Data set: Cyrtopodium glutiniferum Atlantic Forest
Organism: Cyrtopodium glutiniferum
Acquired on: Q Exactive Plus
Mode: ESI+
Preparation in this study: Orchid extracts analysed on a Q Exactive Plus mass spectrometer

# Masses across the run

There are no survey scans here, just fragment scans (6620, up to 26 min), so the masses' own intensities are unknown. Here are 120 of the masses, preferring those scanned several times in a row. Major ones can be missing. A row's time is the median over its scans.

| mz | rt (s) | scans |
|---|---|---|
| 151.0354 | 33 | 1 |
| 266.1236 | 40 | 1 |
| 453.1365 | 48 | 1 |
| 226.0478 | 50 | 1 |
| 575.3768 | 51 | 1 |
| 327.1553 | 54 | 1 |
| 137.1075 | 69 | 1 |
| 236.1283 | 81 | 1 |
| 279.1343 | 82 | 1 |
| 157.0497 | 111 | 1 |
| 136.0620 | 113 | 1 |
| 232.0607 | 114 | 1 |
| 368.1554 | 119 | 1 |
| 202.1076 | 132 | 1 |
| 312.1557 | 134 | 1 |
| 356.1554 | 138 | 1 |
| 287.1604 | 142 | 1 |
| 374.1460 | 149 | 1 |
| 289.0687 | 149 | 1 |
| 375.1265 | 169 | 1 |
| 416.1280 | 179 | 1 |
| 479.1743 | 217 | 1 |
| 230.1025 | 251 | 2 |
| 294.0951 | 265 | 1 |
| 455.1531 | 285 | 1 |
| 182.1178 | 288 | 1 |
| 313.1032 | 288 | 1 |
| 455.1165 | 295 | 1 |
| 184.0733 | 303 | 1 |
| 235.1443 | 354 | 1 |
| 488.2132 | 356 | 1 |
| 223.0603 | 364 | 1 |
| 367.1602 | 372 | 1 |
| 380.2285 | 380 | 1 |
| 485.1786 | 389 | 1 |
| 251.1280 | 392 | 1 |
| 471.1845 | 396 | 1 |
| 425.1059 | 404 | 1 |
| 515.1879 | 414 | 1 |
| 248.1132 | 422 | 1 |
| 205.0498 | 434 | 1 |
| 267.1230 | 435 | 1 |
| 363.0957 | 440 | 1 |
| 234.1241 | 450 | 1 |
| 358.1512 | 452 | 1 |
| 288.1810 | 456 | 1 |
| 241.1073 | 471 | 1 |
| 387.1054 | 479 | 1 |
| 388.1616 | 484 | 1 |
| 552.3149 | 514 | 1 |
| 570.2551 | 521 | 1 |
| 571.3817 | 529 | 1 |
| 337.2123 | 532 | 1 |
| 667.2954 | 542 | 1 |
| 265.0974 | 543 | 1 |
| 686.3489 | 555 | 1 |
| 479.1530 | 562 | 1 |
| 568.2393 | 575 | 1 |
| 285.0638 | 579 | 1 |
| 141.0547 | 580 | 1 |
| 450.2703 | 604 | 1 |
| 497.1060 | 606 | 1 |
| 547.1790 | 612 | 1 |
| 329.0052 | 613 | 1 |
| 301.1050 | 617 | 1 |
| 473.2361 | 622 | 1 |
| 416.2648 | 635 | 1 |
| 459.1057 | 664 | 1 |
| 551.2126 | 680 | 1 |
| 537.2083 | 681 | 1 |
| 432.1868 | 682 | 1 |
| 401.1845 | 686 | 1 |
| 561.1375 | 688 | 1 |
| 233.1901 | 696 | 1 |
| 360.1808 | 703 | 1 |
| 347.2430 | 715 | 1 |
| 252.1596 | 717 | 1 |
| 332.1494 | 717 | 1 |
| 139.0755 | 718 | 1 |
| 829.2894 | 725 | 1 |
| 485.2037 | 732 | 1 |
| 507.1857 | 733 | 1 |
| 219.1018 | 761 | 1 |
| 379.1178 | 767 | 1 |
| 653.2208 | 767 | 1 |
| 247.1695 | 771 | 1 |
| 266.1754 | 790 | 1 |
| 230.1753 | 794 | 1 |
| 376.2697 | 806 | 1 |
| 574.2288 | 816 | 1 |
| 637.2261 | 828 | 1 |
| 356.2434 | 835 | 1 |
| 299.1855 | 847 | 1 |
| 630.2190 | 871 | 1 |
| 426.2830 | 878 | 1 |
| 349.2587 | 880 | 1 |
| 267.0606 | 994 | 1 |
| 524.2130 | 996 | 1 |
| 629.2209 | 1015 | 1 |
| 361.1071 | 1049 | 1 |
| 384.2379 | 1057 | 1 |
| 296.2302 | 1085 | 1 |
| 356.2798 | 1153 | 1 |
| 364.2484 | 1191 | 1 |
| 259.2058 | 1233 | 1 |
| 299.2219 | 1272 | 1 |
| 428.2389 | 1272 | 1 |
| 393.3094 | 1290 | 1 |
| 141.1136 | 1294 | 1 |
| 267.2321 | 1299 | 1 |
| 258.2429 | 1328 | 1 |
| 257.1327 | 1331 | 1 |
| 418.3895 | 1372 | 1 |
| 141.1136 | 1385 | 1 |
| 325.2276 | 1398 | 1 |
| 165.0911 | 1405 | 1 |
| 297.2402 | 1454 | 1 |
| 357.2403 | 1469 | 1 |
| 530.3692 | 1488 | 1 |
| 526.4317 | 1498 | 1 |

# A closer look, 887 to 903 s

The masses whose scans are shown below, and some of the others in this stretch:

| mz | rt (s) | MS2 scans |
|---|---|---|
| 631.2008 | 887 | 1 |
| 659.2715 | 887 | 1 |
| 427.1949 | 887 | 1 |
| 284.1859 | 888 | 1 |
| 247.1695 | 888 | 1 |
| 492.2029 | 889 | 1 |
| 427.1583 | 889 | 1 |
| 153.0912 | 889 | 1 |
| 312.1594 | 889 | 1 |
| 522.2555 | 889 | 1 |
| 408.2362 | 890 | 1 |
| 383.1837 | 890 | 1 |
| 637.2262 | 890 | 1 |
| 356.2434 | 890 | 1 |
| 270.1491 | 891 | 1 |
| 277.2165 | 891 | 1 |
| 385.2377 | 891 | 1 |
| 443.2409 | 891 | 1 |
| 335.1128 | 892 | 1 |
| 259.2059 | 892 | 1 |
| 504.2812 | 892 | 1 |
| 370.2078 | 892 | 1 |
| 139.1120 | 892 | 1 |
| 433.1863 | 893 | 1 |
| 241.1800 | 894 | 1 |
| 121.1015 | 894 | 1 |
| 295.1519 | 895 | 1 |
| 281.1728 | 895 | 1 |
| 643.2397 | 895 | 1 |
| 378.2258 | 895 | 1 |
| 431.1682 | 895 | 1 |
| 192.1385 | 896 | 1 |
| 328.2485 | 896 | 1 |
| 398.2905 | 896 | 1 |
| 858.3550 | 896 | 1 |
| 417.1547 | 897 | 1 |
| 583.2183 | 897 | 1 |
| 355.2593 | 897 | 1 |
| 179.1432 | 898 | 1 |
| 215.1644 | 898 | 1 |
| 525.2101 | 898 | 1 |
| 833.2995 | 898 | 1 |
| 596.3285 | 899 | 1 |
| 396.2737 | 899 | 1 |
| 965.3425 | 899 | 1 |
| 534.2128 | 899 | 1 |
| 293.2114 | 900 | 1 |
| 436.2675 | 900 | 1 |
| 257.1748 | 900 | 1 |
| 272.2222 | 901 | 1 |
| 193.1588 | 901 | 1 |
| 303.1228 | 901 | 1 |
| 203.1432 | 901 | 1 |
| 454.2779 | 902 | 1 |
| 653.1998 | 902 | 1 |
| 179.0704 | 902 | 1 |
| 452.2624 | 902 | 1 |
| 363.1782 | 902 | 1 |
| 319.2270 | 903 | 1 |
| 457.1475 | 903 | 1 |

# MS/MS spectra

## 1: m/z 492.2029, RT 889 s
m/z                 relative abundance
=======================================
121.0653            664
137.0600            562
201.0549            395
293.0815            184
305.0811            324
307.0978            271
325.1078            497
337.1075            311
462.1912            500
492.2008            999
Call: Ion formula C28H30NO7+; adduct and structure open. Class: 2-arylbenzofuran flavonoids.
Peak assignments: 121.0653 C8H9O+; 137.0600 C8H9O2+; 201.0549 C12H9O3+; 293.0815 C18H13O4+ loss of C10H17NO3; 305.0811 C19H13O4+ loss of C9H17NO3; 307.0978 C19H15O4+ loss of C9H15NO3; 325.1078 C19H17O5+ loss of C9H13NO2; 337.1075 C20H17O5+ loss of C8H13NO2; 492.2008 C28H30NO7+ (precursor)

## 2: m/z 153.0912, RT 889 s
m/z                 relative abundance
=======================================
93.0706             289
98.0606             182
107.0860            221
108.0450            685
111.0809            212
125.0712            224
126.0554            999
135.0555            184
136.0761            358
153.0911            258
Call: Ion C9H13O2+, likely [M+H]+ of C9H12O2; structure open. Much of the strong signal is not assigned to this ion.

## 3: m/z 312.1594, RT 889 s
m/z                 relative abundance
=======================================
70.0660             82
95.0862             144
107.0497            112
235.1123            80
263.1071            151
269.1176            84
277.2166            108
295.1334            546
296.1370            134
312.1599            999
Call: Reads as metal adduct ion.

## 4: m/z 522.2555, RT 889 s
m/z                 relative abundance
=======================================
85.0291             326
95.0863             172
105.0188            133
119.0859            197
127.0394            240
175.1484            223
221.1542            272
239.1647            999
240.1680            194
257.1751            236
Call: Ion C23H40NO12+, likely [M+NH4]+ of C23H36O12; structure open.
Peak assignments: 85.0291 C4H5O2+; 95.0863 C7H11+; 105.0188 C3H5O4+; 119.0859 C9H11+; 127.0394 C6H7O3+; 175.1484 C13H19+; 221.1542 C14H21O2+; 239.1647 C14H23O3+; 257.1751 C14H25O4+

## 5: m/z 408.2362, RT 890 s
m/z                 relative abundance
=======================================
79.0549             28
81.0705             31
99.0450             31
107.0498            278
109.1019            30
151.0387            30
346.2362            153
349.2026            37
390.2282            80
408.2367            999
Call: Candidate ion formulas, none certain: C20H35NNaO6+ 0.62. Top candidate: [M+Na]+ of C20H35NO6. Under C20H35NNaO6+: peaks explained: 349.2026 C20H29O5+, 346.2362 C19H33NNaO3+, 151.0387 C8H7O3+, 109.1019 C8H13+, 107.0498 C7H7O+, 99.0450 C5H7O2+, 81.0705 C6H9+, 79.0549 C6H7+.

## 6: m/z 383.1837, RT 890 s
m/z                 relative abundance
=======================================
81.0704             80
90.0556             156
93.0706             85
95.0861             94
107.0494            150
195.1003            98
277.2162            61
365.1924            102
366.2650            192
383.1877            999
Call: Small ions: 107.0494 C7H7O+, 95.0861 C7H11+, 93.0706 C7H9+, 90.0556 C3H8NO2+, 81.0704 C6H9+.

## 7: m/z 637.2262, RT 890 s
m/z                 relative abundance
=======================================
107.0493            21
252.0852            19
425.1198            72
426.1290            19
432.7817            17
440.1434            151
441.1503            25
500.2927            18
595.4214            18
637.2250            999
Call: Ion formula probably C32H38NaO12+. A better scan would help confirm this.

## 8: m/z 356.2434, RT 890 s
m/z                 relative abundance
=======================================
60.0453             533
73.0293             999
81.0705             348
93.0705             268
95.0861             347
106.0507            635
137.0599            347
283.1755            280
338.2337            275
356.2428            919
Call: Ion C19H34NO5+, likely [M+H]+ of C19H33NO5; structure open. Class: Carboxylic acids and derivatives.
Peak assignments: 60.0453 C2H6NO+; 73.0293 C3H5O2+; 81.0705 C6H9+; 93.0705 C7H9+; 95.0861 C7H11+; 106.0507 C3H8NO3+; 137.0599 C8H9O2+; 338.2337 C19H32NO4+ loss of H2O; 356.2428 C19H34NO5+ (precursor)

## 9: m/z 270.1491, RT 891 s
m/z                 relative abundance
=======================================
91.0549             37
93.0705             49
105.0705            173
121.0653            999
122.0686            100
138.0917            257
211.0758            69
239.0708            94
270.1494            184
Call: Lipid FA 9:4 amide of tyramine (C17H19NO2, [M+H]+), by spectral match.
Peak assignments: 91.0549 C7H7+ loss of C10H13NO2; 93.0705 C7H9+ loss of C10H11NO2; 105.0705 C8H9+ loss of C9H11NO2; 121.0653 C8H9O+ loss of C9H11NO; 138.0917 C8H12NO+ loss of C9H8O; 270.1494 C17H20NO2+ (precursor)

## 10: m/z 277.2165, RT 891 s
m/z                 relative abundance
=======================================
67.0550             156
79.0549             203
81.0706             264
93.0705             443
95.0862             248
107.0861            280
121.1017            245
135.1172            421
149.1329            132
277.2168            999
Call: Ion formula C18H29O2+; adduct and structure open.
Peak assignments: 67.0550 C5H7+; 79.0549 C6H7+ loss of C12H22O2; 81.0706 C6H9+ loss of C12H20O2; 93.0705 C7H9+ loss of C11H20O2; 95.0862 C7H11+ loss of C11H18O2; 107.0861 C8H11+ loss of C10H18O2; 121.1017 C9H13+ loss of C9H16O2; 135.1172 C10H15+ loss of C8H14O2; 149.1329 C11H17+ loss of C7H12O2; 277.2168 C18H29O2+ (precursor)

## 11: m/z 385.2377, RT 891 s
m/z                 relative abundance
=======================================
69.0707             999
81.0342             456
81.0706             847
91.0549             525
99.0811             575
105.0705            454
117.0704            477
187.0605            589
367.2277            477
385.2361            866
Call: Neutral losses: H2O to 367.2277. Small ions: 117.0704 C9H9+, 105.0705 C8H9+, 99.0811 C6H11O+, 91.0549 C7H7+, 81.0706 C6H9+, 81.0342 C5H5O+.

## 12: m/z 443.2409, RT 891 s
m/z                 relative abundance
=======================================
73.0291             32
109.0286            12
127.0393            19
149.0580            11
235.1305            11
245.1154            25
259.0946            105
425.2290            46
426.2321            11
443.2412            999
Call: A weak lead: FA 24:6;O4, C24H36O6, [M+Na]+.
Peak assignments: 73.0291 C3H5O2+; 109.0286 C6H5O2+; 127.0393 C6H7O3+; 149.0580 C7H10NaO2+; 235.1305 C12H20NaO3+; 245.1154 C13H18NaO3+ loss of C11H18O3; 259.0946 C13H16NaO4+ loss of C11H20O2; 443.2412 C24H36NaO6+ (precursor)

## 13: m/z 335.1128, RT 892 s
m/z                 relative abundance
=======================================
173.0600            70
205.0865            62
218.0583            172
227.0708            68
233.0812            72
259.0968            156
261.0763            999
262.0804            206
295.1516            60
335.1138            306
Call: Ion C17H19O7+, likely [M+H]+ of C17H18O7; structure open.
Peak assignments: 173.0600 C11H9O2+ loss of C6H10O5; 205.0865 C12H13O3+ loss of C5H6O4; 218.0583 C12H10O4+•; 227.0708 C14H11O3+ loss of C3H8O4; 233.0812 C13H13O4+ loss of C4H6O3; 259.0968 C15H15O4+ loss of C2H4O3; 261.0763 C14H13O5+ loss of C3H6O2; 335.1138 C17H19O7+ (precursor)

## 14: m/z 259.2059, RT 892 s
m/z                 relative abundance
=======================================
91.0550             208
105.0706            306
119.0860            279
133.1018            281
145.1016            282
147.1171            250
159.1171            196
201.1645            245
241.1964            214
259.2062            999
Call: Ion formula C18H27O+; adduct and structure open.
Peak assignments: 91.0550 C7H7+ loss of C11H20O; 105.0706 C8H9+ loss of C10H18O; 119.0860 C9H11+ loss of C9H16O; 133.1018 C10H13+ loss of C8H14O; 145.1016 C11H13+ loss of C7H14O; 147.1171 C11H15+ loss of C7H12O; 159.1171 C12H15+ loss of C6H12O; 201.1645 C15H21+ loss of C3H6O; 241.1964 C18H25+ loss of H2O; 259.2062 C18H27O+ (precursor)

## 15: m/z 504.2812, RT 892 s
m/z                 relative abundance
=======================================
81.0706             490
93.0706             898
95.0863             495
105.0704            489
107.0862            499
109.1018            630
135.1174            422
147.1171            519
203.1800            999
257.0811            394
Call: Ion C24H42NO10+, likely [M+NH4]+ of C24H38O10; structure open. Class: Prenol lipids.
Peak assignments: 81.0706 C6H9+; 93.0706 C7H9+; 95.0863 C7H11+; 105.0704 C8H9+; 107.0862 C8H11+; 109.1018 C8H13+; 135.1174 C10H15+; 147.1171 C11H15+; 203.1800 C15H23+; 257.0811 C15H13O4+

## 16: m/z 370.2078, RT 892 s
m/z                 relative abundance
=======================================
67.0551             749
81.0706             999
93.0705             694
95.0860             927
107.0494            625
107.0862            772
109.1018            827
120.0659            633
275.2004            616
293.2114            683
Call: Candidate ion formulas, none certain: C15H32NO9+ 0.47. Small ions: 120.0659 C4H10NO3+, 109.1018 C8H13+, 107.0862 C8H11+, 107.0494 C7H7O+, 95.0860 C7H11+, 93.0705 C7H9+, 81.0706 C6H9+.

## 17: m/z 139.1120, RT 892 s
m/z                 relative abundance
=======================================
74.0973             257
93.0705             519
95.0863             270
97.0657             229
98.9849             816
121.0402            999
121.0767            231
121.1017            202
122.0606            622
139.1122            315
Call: Ion C9H15O+, likely [M+H]+ of C9H14O; structure open. Much of the strong signal is not assigned to this ion.

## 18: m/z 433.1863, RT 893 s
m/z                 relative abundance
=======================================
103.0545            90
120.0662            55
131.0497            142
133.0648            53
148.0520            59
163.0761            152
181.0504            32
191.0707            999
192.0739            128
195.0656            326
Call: Ion C23H29O8+, likely [M+H]+ of C23H28O8; structure open.
Peak assignments: 103.0545 C8H7+; 131.0497 C9H7O+; 133.0648 C9H9O+; 163.0761 C10H11O2+; 191.0707 C11H11O3+; 195.0656 C10H11O4+

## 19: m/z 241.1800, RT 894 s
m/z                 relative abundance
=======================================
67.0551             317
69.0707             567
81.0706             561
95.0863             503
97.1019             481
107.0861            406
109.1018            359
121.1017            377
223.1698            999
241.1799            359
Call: Ion formula C14H25O3+; adduct and structure open.
Peak assignments: 67.0551 C5H7+ loss of C9H18O3; 69.0707 C5H9+ loss of C9H16O3; 81.0706 C6H9+ loss of C8H16O3; 95.0863 C7H11+ loss of C7H14O3; 97.1019 C7H13+ loss of C7H12O3; 107.0861 C8H11+ loss of C6H14O3; 109.1018 C8H13+ loss of C6H12O3; 121.1017 C9H13+ loss of C5H12O3; 223.1698 C14H23O2+ loss of H2O; 241.1799 C14H25O3+ (precursor)

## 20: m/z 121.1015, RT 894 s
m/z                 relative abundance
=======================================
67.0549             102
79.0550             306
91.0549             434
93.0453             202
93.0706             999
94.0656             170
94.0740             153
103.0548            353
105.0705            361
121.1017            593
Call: Ion formula C9H13+; adduct and structure open.
Peak assignments: 67.0549 C5H7+ loss of C4H6; 79.0550 C6H7+ loss of C3H6; 91.0549 C7H7+ loss of C2H6; 93.0706 C7H9+ loss of C2H4; 105.0705 C8H9+ loss of CH4; 121.1017 C9H13+ (precursor)

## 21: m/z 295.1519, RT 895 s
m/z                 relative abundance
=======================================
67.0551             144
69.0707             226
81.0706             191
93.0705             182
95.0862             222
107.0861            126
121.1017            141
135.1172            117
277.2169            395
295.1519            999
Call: Ion formula probably C14H24NaO5+.
Peak assignments: 67.0551 C5H7+; 69.0707 C5H9+; 81.0706 C6H9+; 93.0705 C7H9+; 95.0862 C7H11+; 107.0861 C8H11+ loss of C6H13NaO5; 121.1017 C9H13+ loss of C5H11NaO5; 135.1172 C10H15+ loss of C4H9NaO5; 295.1519 C14H24NaO5+ (precursor)

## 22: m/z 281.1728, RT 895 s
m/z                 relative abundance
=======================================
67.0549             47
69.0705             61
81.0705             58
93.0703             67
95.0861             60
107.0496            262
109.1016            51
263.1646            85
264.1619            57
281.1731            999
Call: Small ions: 109.1016 C8H13+, 95.0861 C7H11+, 81.0705 C6H9+, 69.0705 C5H9+, 67.0549 C5H7+.

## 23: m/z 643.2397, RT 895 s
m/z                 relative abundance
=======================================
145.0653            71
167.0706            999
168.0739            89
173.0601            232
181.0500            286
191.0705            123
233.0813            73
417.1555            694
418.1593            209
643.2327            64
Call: Ion C33H39O13+, likely [M+H]+ of C33H38O13; structure open. Class: Furanoid lignans.
Peak assignments: 145.0653 C10H9O+; 167.0706 C9H11O3+; 173.0601 C11H9O2+; 181.0500 C9H9O4+; 191.0705 C11H11O3+; 233.0813 C13H13O4+; 417.1555 C22H25O8+

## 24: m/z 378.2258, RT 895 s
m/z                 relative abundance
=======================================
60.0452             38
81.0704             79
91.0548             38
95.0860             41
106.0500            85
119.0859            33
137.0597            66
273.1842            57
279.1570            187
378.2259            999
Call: Elutes with scan 8, and together they fit one molecule, C19H33NO5, as [M+H]+ there and [M+Na]+ here. The ion is then C19H33NNaO5+.
Peak assignments: 60.0452 C2H6NO+; 81.0704 C6H9+; 91.0548 C7H7+; 95.0860 C7H11+; 106.0500 C3H8NO3+; 119.0859 C9H11+; 137.0597 C8H9O2+; 273.1842 C16H26NaO2+ loss of C3H7NO3; 279.1570 C14H24NaO4+ loss of C5H9NO; 378.2259 C19H33NNaO5+ (precursor)

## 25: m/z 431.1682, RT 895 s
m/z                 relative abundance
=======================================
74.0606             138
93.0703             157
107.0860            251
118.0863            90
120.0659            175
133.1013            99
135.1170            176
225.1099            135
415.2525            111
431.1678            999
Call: Small ions: 135.1170 C10H15+, 133.1013 C10H13+, 120.0659 C4H10NO3+, 118.0863 C5H12NO2+, 107.0860 C8H11+, 93.0703 C7H9+, 74.0606 C3H8NO+.

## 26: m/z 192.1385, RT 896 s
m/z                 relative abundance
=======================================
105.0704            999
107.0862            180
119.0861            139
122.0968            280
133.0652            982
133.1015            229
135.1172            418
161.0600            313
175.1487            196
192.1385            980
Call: Ion formula C12H18NO+; adduct and structure open.
Peak assignments: 105.0704 C8H9+ loss of C4H9NO; 107.0862 C8H11+ loss of C4H7NO; 119.0861 C9H11+ loss of C3H7NO; 122.0968 C8H12N+ loss of C4H6O; 133.0652 C9H9O+ loss of C3H9N; 133.1015 C10H13+ loss of C2H5NO; 135.1172 C10H15+ loss of C2H3NO; 192.1385 C12H18NO+ (precursor)

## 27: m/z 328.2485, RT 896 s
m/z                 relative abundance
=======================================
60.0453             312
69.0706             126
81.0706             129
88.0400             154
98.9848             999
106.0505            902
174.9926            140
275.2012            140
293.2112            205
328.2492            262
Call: Ion C18H34NO4+, likely [M+H]+ of C18H33NO4; structure open. Class: Carboxylic acids and derivatives.
Peak assignments: 60.0453 C2H6NO+; 69.0706 C5H9+; 81.0706 C6H9+; 88.0400 C3H6NO2+; 106.0505 C3H8NO3+; 275.2012 C18H27O2+ loss of 2 H2O + NH3; 328.2492 C18H34NO4+ (precursor)

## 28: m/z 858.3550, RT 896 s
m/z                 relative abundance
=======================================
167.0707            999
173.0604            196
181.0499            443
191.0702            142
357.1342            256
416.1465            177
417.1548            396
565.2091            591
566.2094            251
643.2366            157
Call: Ion formula C43H56NO17+; adduct and structure open. Class: Furanoid lignans.
Peak assignments: 167.0707 C9H11O3+; 173.0604 C11H9O2+; 181.0499 C9H9O4+; 191.0702 C11H11O3+; 357.1342 C20H21O6+; 565.2091 C31H33O10+; 566.2094 C23H36NO15+

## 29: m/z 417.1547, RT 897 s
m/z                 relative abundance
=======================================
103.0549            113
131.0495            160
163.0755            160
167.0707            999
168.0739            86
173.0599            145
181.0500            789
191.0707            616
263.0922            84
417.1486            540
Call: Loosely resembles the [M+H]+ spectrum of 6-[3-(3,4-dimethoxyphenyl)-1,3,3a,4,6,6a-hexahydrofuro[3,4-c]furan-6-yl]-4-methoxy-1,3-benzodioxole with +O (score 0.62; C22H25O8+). Small ions: 103.0549 C8H7+.

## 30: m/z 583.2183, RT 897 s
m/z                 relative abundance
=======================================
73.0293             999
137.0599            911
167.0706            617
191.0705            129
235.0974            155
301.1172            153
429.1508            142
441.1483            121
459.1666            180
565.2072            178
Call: Ion formula probably C31H35O11+.
Peak assignments: 73.0293 C3H5O2+; 137.0599 C8H9O2+; 167.0706 C9H11O3+; 191.0705 C11H11O3+; 235.0974 C13H15O4+; 459.1666 C24H27O9+ loss of C7H8O2

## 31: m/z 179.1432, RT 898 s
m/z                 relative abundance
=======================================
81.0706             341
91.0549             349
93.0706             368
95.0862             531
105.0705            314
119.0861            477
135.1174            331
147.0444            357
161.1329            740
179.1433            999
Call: Ion formula C12H19O+; adduct and structure open. Possibly formed in the source.
Peak assignments: 81.0706 C6H9+ loss of C6H10O; 91.0549 C7H7+ loss of C5H12O; 93.0706 C7H9+ loss of C5H10O; 95.0862 C7H11+ loss of C5H8O; 105.0705 C8H9+ loss of C4H10O; 119.0861 C9H11+ loss of C3H8O; 135.1174 C10H15+ loss of C2H4O; 161.1329 C12H17+ loss of H2O; 179.1433 C12H19O+ (precursor)

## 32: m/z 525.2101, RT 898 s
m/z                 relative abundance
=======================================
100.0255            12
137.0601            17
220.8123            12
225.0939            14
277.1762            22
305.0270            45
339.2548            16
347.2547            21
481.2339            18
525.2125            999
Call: Ion formula probably C27H34NaO9+. A better scan would help confirm this.

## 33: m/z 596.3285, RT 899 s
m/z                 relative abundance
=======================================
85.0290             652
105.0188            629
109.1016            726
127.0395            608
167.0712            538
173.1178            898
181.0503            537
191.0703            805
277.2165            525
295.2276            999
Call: Ion formula probably C27H50NO13+.
Peak assignments: 85.0290 C4H5O2+; 105.0188 C3H5O4+; 109.1016 C8H13+; 127.0395 C6H7O3+; 167.0712 C9H11O3+; 173.1178 C9H17O3+; 181.0503 C9H9O4+; 191.0703 C11H11O3+; 277.2165 C18H29O2+; 295.2276 C18H31O3+

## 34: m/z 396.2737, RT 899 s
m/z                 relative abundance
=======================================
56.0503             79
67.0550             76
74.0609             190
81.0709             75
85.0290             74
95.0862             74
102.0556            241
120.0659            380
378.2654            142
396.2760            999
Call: Ion C22H38NO5+, likely [M+H]+ of C22H37NO5; structure open.
Peak assignments: 56.0503 C3H6N+; 67.0550 C5H7+; 74.0609 C3H8NO+; 81.0709 C6H9+; 85.0290 C4H5O2+; 95.0862 C7H11+; 102.0556 C4H8NO2+; 120.0659 C4H10NO3+; 378.2654 C22H36NO4+ loss of H2O; 396.2760 C22H38NO5+ (precursor)

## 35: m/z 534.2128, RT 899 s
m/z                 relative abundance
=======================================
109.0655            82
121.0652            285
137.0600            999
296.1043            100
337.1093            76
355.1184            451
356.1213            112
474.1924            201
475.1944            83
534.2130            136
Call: Ion C30H32NO8+, likely [M+H]+ of C30H31NO8; structure open.
Peak assignments: 109.0655 C7H9O+; 121.0652 C8H9O+; 137.0600 C8H9O2+; 337.1093 C20H17O5+ loss of C10H15NO3; 355.1184 C20H19O6+ loss of C10H13NO2; 474.1924 C28H28NO6+ loss of C2H4O2; 534.2130 C30H32NO8+ (precursor)

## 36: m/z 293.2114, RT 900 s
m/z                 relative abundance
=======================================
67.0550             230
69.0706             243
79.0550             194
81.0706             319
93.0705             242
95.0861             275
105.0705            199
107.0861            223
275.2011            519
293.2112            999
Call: Ion formula C18H29O3+; adduct and structure open. Class: Fatty Acyls. Possibly formed in the source.
Peak assignments: 67.0550 C5H7+; 69.0706 C5H9+; 79.0550 C6H7+; 81.0706 C6H9+; 93.0705 C7H9+; 95.0861 C7H11+ loss of C11H18O3; 105.0705 C8H9+ loss of C10H20O3; 107.0861 C8H11+ loss of C10H18O3; 275.2011 C18H27O2+ loss of H2O; 293.2112 C18H29O3+ (precursor)

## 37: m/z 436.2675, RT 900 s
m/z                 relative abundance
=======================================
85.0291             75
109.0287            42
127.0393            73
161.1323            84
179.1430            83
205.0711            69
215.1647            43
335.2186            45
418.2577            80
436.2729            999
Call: Neutral losses: H2O to 418.2577. Small ions: 127.0393 C6H7O3+, 109.0287 C6H5O2+, 85.0291 C4H5O2+.

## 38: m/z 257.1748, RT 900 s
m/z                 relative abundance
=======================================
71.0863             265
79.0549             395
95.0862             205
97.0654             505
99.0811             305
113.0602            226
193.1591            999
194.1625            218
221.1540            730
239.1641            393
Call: Ion formula C14H25O4+; adduct and structure open.
Peak assignments: 71.0863 C5H11+ loss of C9H14O4; 79.0549 C6H7+ loss of C8H18O4; 95.0862 C7H11+ loss of C7H14O4; 97.0654 C6H9O+ loss of C8H16O3; 99.0811 C6H11O+ loss of C8H14O3; 113.0602 C6H9O2+ loss of C8H16O2; 193.1591 C13H21O+ loss of CH2O2 + H2O; 221.1540 C14H21O2+ loss of 2 H2O

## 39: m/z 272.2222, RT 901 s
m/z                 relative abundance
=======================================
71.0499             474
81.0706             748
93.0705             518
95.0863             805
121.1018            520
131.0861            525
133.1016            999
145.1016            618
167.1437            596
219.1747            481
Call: Ion C15H30NO3+, likely [M+NH4]+ of C15H26O3; structure open.
Peak assignments: 71.0499 C4H7O+; 81.0706 C6H9+ loss of C9H21NO3; 93.0705 C7H9+; 95.0863 C7H11+ loss of C8H19NO3; 121.1018 C9H13+; 131.0861 C10H11+; 133.1016 C10H13+; 145.1016 C11H13+; 167.1437 C11H19O+ loss of C4H11NO2; 219.1747 C15H23O+ loss of 2 H2O + NH3

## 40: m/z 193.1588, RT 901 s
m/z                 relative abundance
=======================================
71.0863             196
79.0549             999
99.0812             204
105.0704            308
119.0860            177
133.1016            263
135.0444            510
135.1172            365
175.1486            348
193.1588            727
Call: Ion formula C13H21O+; adduct and structure open.
Peak assignments: 71.0863 C5H11+ loss of C8H10O; 79.0549 C6H7+ loss of C7H14O; 99.0812 C6H11O+ loss of C7H10; 105.0704 C8H9+ loss of C5H12O; 119.0860 C9H11+ loss of C4H10O; 133.1016 C10H13+ loss of C3H8O; 135.1172 C10H15+ loss of C3H6O; 175.1486 C13H19+ loss of H2O; 193.1588 C13H21O+ (precursor)

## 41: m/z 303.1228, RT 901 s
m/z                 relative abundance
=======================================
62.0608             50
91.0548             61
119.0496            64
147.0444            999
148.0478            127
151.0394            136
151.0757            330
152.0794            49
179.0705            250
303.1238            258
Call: Ion C17H19O5+, likely [M+H]+ of C17H18O5; structure open.
Peak assignments: 91.0548 C7H7+; 119.0496 C8H7O+ loss of C9H12O4; 147.0444 C9H7O2+ loss of C8H12O3; 151.0394 C8H7O3+ loss of C9H12O2; 151.0757 C9H11O2+ loss of C8H8O3; 179.0705 C10H11O3+ loss of C7H8O2; 303.1238 C17H19O5+ (precursor)
Possible structures for C17H18O5 [M+H]+ (probability): 1,2-bis(4-hydroxy-3-methoxyphenyl)propan-1-one, COc1cc(C(=O)C(C)c2ccc(O)c(OC)c2)ccc1O, p=0.35; 2-methoxy-5-[1-(6-methoxy-1,3-benzodioxol-5-yl)ethyl]phenol, COc1ccc(C(C)c2cc3c(cc2OC)OCO3)cc1O, p=0.05; none of these, p=0.60

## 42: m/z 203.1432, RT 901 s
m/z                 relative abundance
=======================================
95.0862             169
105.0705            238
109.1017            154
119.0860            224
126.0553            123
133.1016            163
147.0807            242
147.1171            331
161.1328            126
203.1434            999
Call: Ion formula C14H19O+; adduct and structure open.
Peak assignments: 95.0862 C7H11+ loss of C7H8O; 105.0705 C8H9+ loss of C6H10O; 109.1017 C8H13+ loss of C6H6O; 119.0860 C9H11+ loss of C5H8O; 133.1016 C10H13+ loss of C4H6O; 147.0807 C10H11O+ loss of C4H8; 147.1171 C11H15+ loss of C3H4O; 161.1328 C12H17+ loss of C2H2O; 203.1434 C14H19O+ (precursor)

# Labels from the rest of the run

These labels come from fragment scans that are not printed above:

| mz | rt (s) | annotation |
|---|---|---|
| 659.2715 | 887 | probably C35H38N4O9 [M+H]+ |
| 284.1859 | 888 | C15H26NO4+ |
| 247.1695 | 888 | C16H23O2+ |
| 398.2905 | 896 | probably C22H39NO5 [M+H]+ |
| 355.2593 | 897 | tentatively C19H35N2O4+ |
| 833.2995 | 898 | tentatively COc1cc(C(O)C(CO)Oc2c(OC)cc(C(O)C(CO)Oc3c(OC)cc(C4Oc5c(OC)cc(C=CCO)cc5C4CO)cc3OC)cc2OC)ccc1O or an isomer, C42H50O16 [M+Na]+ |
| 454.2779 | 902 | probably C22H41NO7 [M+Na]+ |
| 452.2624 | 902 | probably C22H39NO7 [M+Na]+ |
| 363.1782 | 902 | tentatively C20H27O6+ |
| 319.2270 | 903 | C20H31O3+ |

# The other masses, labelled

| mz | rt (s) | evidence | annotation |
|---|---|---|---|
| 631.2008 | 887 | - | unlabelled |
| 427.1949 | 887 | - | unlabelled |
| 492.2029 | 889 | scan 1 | C28H30NO7+ |
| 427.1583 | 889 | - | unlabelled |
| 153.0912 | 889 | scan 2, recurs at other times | probably C9H12O2 [M+H]+ (the spectrum may be mixed) (perhaps background, or a peak's tail) |
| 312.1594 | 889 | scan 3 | probably a metal adduct ion |
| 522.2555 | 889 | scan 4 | probably C23H36O12 [M+NH4]+ |
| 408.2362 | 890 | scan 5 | unlabelled |
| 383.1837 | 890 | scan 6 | unlabelled |
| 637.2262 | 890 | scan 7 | tentatively C32H38NaO12+ |
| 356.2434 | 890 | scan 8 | probably C19H33NO5 [M+H]+ |
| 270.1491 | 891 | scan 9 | putatively FA 9:4 amide of tyramine, C17H19NO2 [M+H]+ |
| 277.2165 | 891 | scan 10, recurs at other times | C18H29O2+ (perhaps background, or a peak's tail) |
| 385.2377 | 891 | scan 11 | unlabelled |
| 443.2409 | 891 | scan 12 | tentatively FA 24:6;O4, C24H36O6 [M+Na]+ |
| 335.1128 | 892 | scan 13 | probably C17H18O7 [M+H]+ |
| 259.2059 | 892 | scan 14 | C18H27O+ |
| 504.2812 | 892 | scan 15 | probably C24H38O10 [M+NH4]+ |
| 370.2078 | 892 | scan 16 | unlabelled |
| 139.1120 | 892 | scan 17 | probably C9H14O [M+H]+ (the spectrum may be mixed) |
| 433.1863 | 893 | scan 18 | probably C23H28O8 [M+H]+ |
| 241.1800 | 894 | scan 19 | C14H25O3+ |
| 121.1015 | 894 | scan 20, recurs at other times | C9H13+ (perhaps background, or a peak's tail) |
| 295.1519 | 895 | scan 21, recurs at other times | tentatively C14H24NaO5+ (perhaps background, or a peak's tail) |
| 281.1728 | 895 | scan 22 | unlabelled |
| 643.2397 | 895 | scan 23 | probably C33H38O13 [M+H]+ |
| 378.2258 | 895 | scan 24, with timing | probably [M+Na]+ of the molecule that gives 356.2434 (C19H33NO5) |
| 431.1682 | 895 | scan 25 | unlabelled |
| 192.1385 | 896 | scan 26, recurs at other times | C12H18NO+ (perhaps background, or a peak's tail) |
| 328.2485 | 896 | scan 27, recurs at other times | probably C18H33NO4 [M+H]+ (perhaps background, or a peak's tail) |
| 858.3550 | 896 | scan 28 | C43H56NO17+ |
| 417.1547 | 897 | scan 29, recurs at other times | unlabelled (perhaps background, or a peak's tail) |
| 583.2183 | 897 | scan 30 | tentatively C31H35O11+ |
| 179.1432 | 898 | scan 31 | C12H19O+ |
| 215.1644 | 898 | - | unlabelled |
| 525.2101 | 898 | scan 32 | tentatively C27H34NaO9+ |
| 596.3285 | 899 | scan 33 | tentatively C27H50NO13+ |
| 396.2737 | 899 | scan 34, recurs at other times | probably C22H37NO5 [M+H]+ (perhaps background, or a peak's tail) |
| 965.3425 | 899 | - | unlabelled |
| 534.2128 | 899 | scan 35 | probably C30H31NO8 [M+H]+ |
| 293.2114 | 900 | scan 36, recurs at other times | C18H29O3+ (perhaps background, or a peak's tail) |
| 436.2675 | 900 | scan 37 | unlabelled |
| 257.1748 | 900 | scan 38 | C14H25O4+ |
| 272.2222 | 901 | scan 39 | probably C15H26O3 [M+NH4]+ |
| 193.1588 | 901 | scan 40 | C13H21O+ |
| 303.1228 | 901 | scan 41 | probably C17H18O5 [M+H]+ |
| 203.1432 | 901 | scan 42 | C14H19O+ |
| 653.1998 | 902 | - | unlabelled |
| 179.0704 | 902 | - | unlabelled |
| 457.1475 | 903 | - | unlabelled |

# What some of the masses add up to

- At 890 s, 2 masses probably come from one molecule, C19H33NO5: 356.2434 [M+H]+ and 378.2258 [M+Na]+.